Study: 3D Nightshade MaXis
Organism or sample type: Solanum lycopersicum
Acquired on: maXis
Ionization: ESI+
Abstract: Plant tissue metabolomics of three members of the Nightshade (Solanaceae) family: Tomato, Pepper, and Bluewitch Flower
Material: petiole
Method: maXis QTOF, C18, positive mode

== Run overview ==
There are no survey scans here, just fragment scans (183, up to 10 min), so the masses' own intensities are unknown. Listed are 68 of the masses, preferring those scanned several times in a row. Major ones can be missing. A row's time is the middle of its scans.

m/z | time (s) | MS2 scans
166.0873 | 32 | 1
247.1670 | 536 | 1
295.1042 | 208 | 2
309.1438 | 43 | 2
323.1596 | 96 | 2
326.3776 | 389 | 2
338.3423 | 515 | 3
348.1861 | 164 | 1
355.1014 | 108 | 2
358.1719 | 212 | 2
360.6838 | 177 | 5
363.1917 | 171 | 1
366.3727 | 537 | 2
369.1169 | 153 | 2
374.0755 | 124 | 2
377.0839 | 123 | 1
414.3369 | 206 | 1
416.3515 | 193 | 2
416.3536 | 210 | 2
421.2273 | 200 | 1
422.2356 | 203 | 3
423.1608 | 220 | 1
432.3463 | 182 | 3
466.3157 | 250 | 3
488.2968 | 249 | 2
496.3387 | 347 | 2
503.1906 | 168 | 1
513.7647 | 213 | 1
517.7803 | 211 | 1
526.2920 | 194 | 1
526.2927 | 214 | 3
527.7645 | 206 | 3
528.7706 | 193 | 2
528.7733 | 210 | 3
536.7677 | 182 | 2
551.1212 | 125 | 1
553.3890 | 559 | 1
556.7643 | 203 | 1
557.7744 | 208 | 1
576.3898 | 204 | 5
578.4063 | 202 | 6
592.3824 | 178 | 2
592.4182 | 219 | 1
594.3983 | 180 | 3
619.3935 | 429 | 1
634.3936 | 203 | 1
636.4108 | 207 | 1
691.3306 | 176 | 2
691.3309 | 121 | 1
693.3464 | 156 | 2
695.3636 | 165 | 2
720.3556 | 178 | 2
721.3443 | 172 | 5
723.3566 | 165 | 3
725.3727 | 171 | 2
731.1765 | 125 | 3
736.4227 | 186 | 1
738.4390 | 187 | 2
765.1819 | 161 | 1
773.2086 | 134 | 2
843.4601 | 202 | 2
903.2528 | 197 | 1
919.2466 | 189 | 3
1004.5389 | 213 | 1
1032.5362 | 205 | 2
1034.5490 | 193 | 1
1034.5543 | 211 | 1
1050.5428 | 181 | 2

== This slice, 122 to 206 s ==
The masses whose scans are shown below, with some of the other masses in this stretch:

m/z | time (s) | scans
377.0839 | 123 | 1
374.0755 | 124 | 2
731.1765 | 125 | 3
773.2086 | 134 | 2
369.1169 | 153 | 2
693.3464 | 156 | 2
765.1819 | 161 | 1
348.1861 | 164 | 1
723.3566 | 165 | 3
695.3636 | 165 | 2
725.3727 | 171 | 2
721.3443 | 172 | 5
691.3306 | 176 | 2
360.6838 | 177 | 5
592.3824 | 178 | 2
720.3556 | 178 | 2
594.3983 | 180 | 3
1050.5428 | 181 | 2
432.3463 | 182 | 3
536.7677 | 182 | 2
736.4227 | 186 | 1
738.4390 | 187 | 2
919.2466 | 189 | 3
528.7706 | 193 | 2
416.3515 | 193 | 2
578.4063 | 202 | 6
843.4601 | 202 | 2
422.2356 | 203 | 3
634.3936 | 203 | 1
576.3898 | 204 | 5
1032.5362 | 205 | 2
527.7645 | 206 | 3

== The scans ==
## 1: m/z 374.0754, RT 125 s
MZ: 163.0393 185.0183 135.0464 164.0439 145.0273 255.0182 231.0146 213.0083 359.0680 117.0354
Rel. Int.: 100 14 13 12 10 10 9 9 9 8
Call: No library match. No formula scored well.

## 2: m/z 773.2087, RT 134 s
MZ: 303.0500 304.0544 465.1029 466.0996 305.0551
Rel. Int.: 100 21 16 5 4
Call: [M+H]+ of C33H40O21; a weak lead is CC1OC(OCC2OC(Oc3cc(O)c4c(=O)c(OC5OC(CO)C(O)C(O)C5O)c(-c5ccc(O)c(O)c5)oc4c3)C(O)C(O)C2O)C(O)C(O)C1O or something close to it. Estimated probability 0.53.
Assigned peaks:
- 303.0500 = C15H11O7+
- 465.1029 = C21H21O12+

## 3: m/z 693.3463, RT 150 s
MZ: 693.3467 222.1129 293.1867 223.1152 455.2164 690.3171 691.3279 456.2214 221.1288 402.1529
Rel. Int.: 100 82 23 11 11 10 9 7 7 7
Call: Likely O=C(C=Cc1ccc(O)c(O)c1)NCCCN(CCCCNCCCNC(=O)CCc1ccc(O)c(O)c1)C(=O)CCc1ccc(O)c(O)c1 (C37H48N4O9, [M+H]+). Estimated probability 0.73.
Ranked candidates for C37H48N4O9 [M+H]+:
- O=C(C=Cc1ccc(O)c(O)c1)NCCCN(CCCCNCCCNC(=O)CCc1ccc(O)c(O)c1)C(=O)CCc1ccc(O)c(O)c1 73%
- other 27%
Assigned peaks:
- 221.1288 = C12H17N2O2+
- 222.1129 = C12H16NO3+
- 293.1867 = C16H25N2O3+ from *CCCCNCCCNC(=O)CCc1ccc(O)c(O)c1
- 456.2214 = C22H34NO9+
- 693.3467 = C37H49N4O9+ precursor

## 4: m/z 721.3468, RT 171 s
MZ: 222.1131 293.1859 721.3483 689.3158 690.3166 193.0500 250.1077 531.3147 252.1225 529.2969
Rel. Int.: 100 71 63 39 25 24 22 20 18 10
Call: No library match. Formula candidates: C43H49N2O8+, score 0.17.

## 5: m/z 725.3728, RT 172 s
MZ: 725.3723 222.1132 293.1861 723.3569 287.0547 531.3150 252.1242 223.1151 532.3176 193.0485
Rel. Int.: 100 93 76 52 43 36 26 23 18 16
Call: Tentative composition C38H53N4O10+. Estimated probability 0.55.
Assigned peaks:
- 193.0485 = C10H9O4+
- 222.1132 = C12H16NO3+
- 252.1242 = C13H18NO4+
- 293.1861 = C16H25N2O3+
- 725.3723 = C38H53N4O10+ precursor

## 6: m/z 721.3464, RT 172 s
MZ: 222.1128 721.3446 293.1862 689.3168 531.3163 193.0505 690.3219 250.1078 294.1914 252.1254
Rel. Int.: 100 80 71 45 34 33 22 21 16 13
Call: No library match. Formula candidates: C43H49N2O8+, score 0.17. Mass differences fit CH4O to 689.3168.

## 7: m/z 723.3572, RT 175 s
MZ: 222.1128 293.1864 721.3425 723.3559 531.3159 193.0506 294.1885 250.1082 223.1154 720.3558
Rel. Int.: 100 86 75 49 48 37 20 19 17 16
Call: Tentative composition C38H51N4O10+. Estimated probability 0.65.
Assigned peaks:
- 222.1128 = C12H16NO3+
- 250.1082 = C13H16NO4+
- 293.1864 = C16H25N2O3+
- 723.3559 = C38H51N4O10+ precursor

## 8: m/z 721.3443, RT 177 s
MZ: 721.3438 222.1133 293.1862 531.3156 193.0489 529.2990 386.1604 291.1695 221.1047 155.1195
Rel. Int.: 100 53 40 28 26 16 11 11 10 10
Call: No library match. Formula candidates: C38H49N4O10+, score 0.16.

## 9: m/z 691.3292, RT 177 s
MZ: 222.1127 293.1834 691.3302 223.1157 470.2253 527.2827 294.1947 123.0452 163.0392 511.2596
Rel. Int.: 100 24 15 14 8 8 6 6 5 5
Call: Tentative composition C37H47N4O9+. Estimated probability 0.70.
Ranked candidates for C37H46N4O9 [M+H]+:
- O=C(C=Cc1ccc(O)c(O)c1)NCCCN(CCCCNCCCNC(=O)CCc1ccc(O)c(O)c1)C(=O)C=Cc1ccc(O)c(O)c1 (in silico) 15%
- other 85%
Assigned peaks:
- 123.0452 = C7H7O2+
- 163.0392 = C9H7O3+
- 222.1127 = C12H16NO3+
- 294.1947 = C19H24N3+
- 511.2596 = C32H35N2O4+
- 691.3302 = C37H47N4O9+ precursor

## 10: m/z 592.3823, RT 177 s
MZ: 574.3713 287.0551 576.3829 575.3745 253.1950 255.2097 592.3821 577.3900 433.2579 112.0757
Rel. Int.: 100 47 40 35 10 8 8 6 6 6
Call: C33H54NO8+; most likely C33H53NO8 as [M+H]+. No structure assigned. Estimated probability 0.83. Class: Steroids and steroid derivatives.
Ranked candidates for C33H53NO8 [M+H]+:
- CC1CNC2(OC3CC4C5CC=C6CC(OC7OC(CO)C(O)C(O)C7O)CCC6(C)C5CCC4(C)C3C2C)C(O)C1 (in silico) 11%
- other 89%
Assigned peaks:
- 112.0757 = C6H10NO+
- 253.1950 = C19H25+
- 255.2097 = C19H27+
- 287.0551 = C15H11O6+
- 433.2579 = C25H37O6+
- 574.3713 = C33H52NO7+
- 592.3821 = C33H54NO8+ precursor

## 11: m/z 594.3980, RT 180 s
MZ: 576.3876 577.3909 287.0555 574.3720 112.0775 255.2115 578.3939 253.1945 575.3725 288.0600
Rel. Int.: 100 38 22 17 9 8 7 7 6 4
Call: Tentative composition C33H56NO8+. Estimated probability 0.85.
Assigned peaks:
- 253.1945 = C19H25+
- 255.2115 = C19H27+
- 287.0555 = C15H11O6+
- 576.3876 = C33H54NO7+

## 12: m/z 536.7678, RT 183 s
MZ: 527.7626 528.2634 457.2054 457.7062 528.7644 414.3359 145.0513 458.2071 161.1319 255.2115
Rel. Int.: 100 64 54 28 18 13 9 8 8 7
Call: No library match. No formula scored well.

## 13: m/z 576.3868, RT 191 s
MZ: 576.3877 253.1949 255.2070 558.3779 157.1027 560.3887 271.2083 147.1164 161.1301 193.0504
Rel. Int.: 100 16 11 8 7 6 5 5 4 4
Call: Ion formula C33H54NO7+; adduct and structure open. This scan alone may not settle the call.

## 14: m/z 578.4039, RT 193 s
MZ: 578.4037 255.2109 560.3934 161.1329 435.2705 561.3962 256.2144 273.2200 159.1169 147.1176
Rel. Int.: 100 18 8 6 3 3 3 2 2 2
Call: [M+H]+ of C33H55NO7; probably CC1CCC2(NC1)OC1CC3C4CCC5CC(OC6OC(CO)C(O)C(O)C6O)CCC5(C)C4CCC3(C)C1C2C or a near isomer. Estimated probability 0.71.
Assigned peaks:
- 147.1176 = C11H15+
- 159.1169 = C12H15+
- 161.1329 = C12H17+
- 255.2109 = C19H27+
- 273.2200 = C19H29O+
- 435.2705 = C25H39O6+
- 560.3934 = C33H54NO6+
- 578.4037 = C33H56NO7+ precursor

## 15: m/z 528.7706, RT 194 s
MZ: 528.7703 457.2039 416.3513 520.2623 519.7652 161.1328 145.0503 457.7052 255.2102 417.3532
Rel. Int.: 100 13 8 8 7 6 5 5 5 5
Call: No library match. No formula scored well. By mass alone: 161.1328 C12H17+.

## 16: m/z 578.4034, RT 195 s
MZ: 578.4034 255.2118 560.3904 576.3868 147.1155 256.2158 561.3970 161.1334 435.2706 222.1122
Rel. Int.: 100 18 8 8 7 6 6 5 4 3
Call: [M+H]+ of C33H55NO7; a weak lead is CC1CCC2(NC1)OC1CC3C4CCC5CC(OC6OC(CO)C(O)C(O)C6O)CCC5(C)C4CCC3(C)C1C2C or something close to it. Estimated probability 0.52.
Ranked candidates for C33H55NO7 [M+H]+:
- CC1CCC2(NC1)OC1CC3C4CCC5CC(OC6OC(CO)C(O)C(O)C6O)CCC5(C)C4CCC3(C)C1C2C 46%
- Capsicastrine, CC1CCC(C(C)C2C(O)CC3C4CC=C5CC(OC6OC(CO)C(O)C(O)C6O)CCC5(C)C4CCC32C)NC1 6%
- other 48%
Assigned peaks:
- 147.1155 = C11H15+
- 161.1334 = C12H17+
- 222.1122 = C12H16NO3+
- 255.2118 = C19H27+
- 435.2706 = C25H39O6+
- 560.3904 = C33H54NO6+
- 578.4034 = C33H56NO7+ precursor

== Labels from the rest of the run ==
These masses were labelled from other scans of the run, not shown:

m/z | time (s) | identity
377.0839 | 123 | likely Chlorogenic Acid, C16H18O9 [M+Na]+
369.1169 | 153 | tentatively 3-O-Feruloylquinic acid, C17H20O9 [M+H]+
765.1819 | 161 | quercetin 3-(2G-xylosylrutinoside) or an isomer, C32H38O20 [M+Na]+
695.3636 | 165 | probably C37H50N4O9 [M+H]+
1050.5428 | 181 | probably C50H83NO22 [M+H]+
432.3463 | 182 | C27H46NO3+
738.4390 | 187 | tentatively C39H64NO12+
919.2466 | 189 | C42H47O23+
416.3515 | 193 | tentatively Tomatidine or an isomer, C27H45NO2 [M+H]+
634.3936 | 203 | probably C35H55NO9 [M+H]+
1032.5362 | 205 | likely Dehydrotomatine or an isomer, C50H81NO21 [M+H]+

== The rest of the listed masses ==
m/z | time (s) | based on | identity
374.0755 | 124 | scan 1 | unknown
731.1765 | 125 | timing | probably [2M+Na]+ of the molecule that gives 377.0839 (likely Chlorogenic Acid)
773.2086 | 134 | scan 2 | tentatively CC1OC(OCC2OC(Oc3cc(O)c4c(=O)c(OC5OC(CO)C(O)C(O)C5O)c(-c5ccc(O)c(O)c5)oc4c3)C(O)C(O)C2O)C(O)C(O)C1O or an isomer, C33H40O21 [M+H]+
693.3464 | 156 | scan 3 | likely O=C(C=Cc1ccc(O)c(O)c1)NCCCN(CCCCNCCCNC(=O)CCc1ccc(O)c(O)c1)C(=O)CCc1ccc(O)c(O)c1, C37H48N4O9 [M+H]+
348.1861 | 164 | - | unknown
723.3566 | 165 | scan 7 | tentatively C38H51N4O10+
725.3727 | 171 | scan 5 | tentatively C38H53N4O10+
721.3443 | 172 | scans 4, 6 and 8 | unknown
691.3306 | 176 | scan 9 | tentatively C37H47N4O9+
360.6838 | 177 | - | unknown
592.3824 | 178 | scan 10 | probably C33H53NO8 [M+H]+
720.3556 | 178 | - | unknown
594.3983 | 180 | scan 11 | tentatively C33H56NO8+
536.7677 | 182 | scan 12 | unknown
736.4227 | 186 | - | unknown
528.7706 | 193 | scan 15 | unknown
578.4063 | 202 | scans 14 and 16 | likely CC1CCC2(NC1)OC1CC3C4CCC5CC(OC6OC(CO)C(O)C(O)C6O)CCC5(C)C4CCC3(C)C1C2C or an isomer, C33H55NO7 [M+H]+
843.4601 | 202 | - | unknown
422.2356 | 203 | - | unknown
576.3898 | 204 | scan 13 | probably C33H54NO7+
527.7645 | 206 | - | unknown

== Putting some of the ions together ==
- At 123 s, 2 masses probably come from one molecule, likely Chlorogenic Acid (C16H18O9): 377.0839 [M+Na]+ and 731.1765 [2M+Na]+.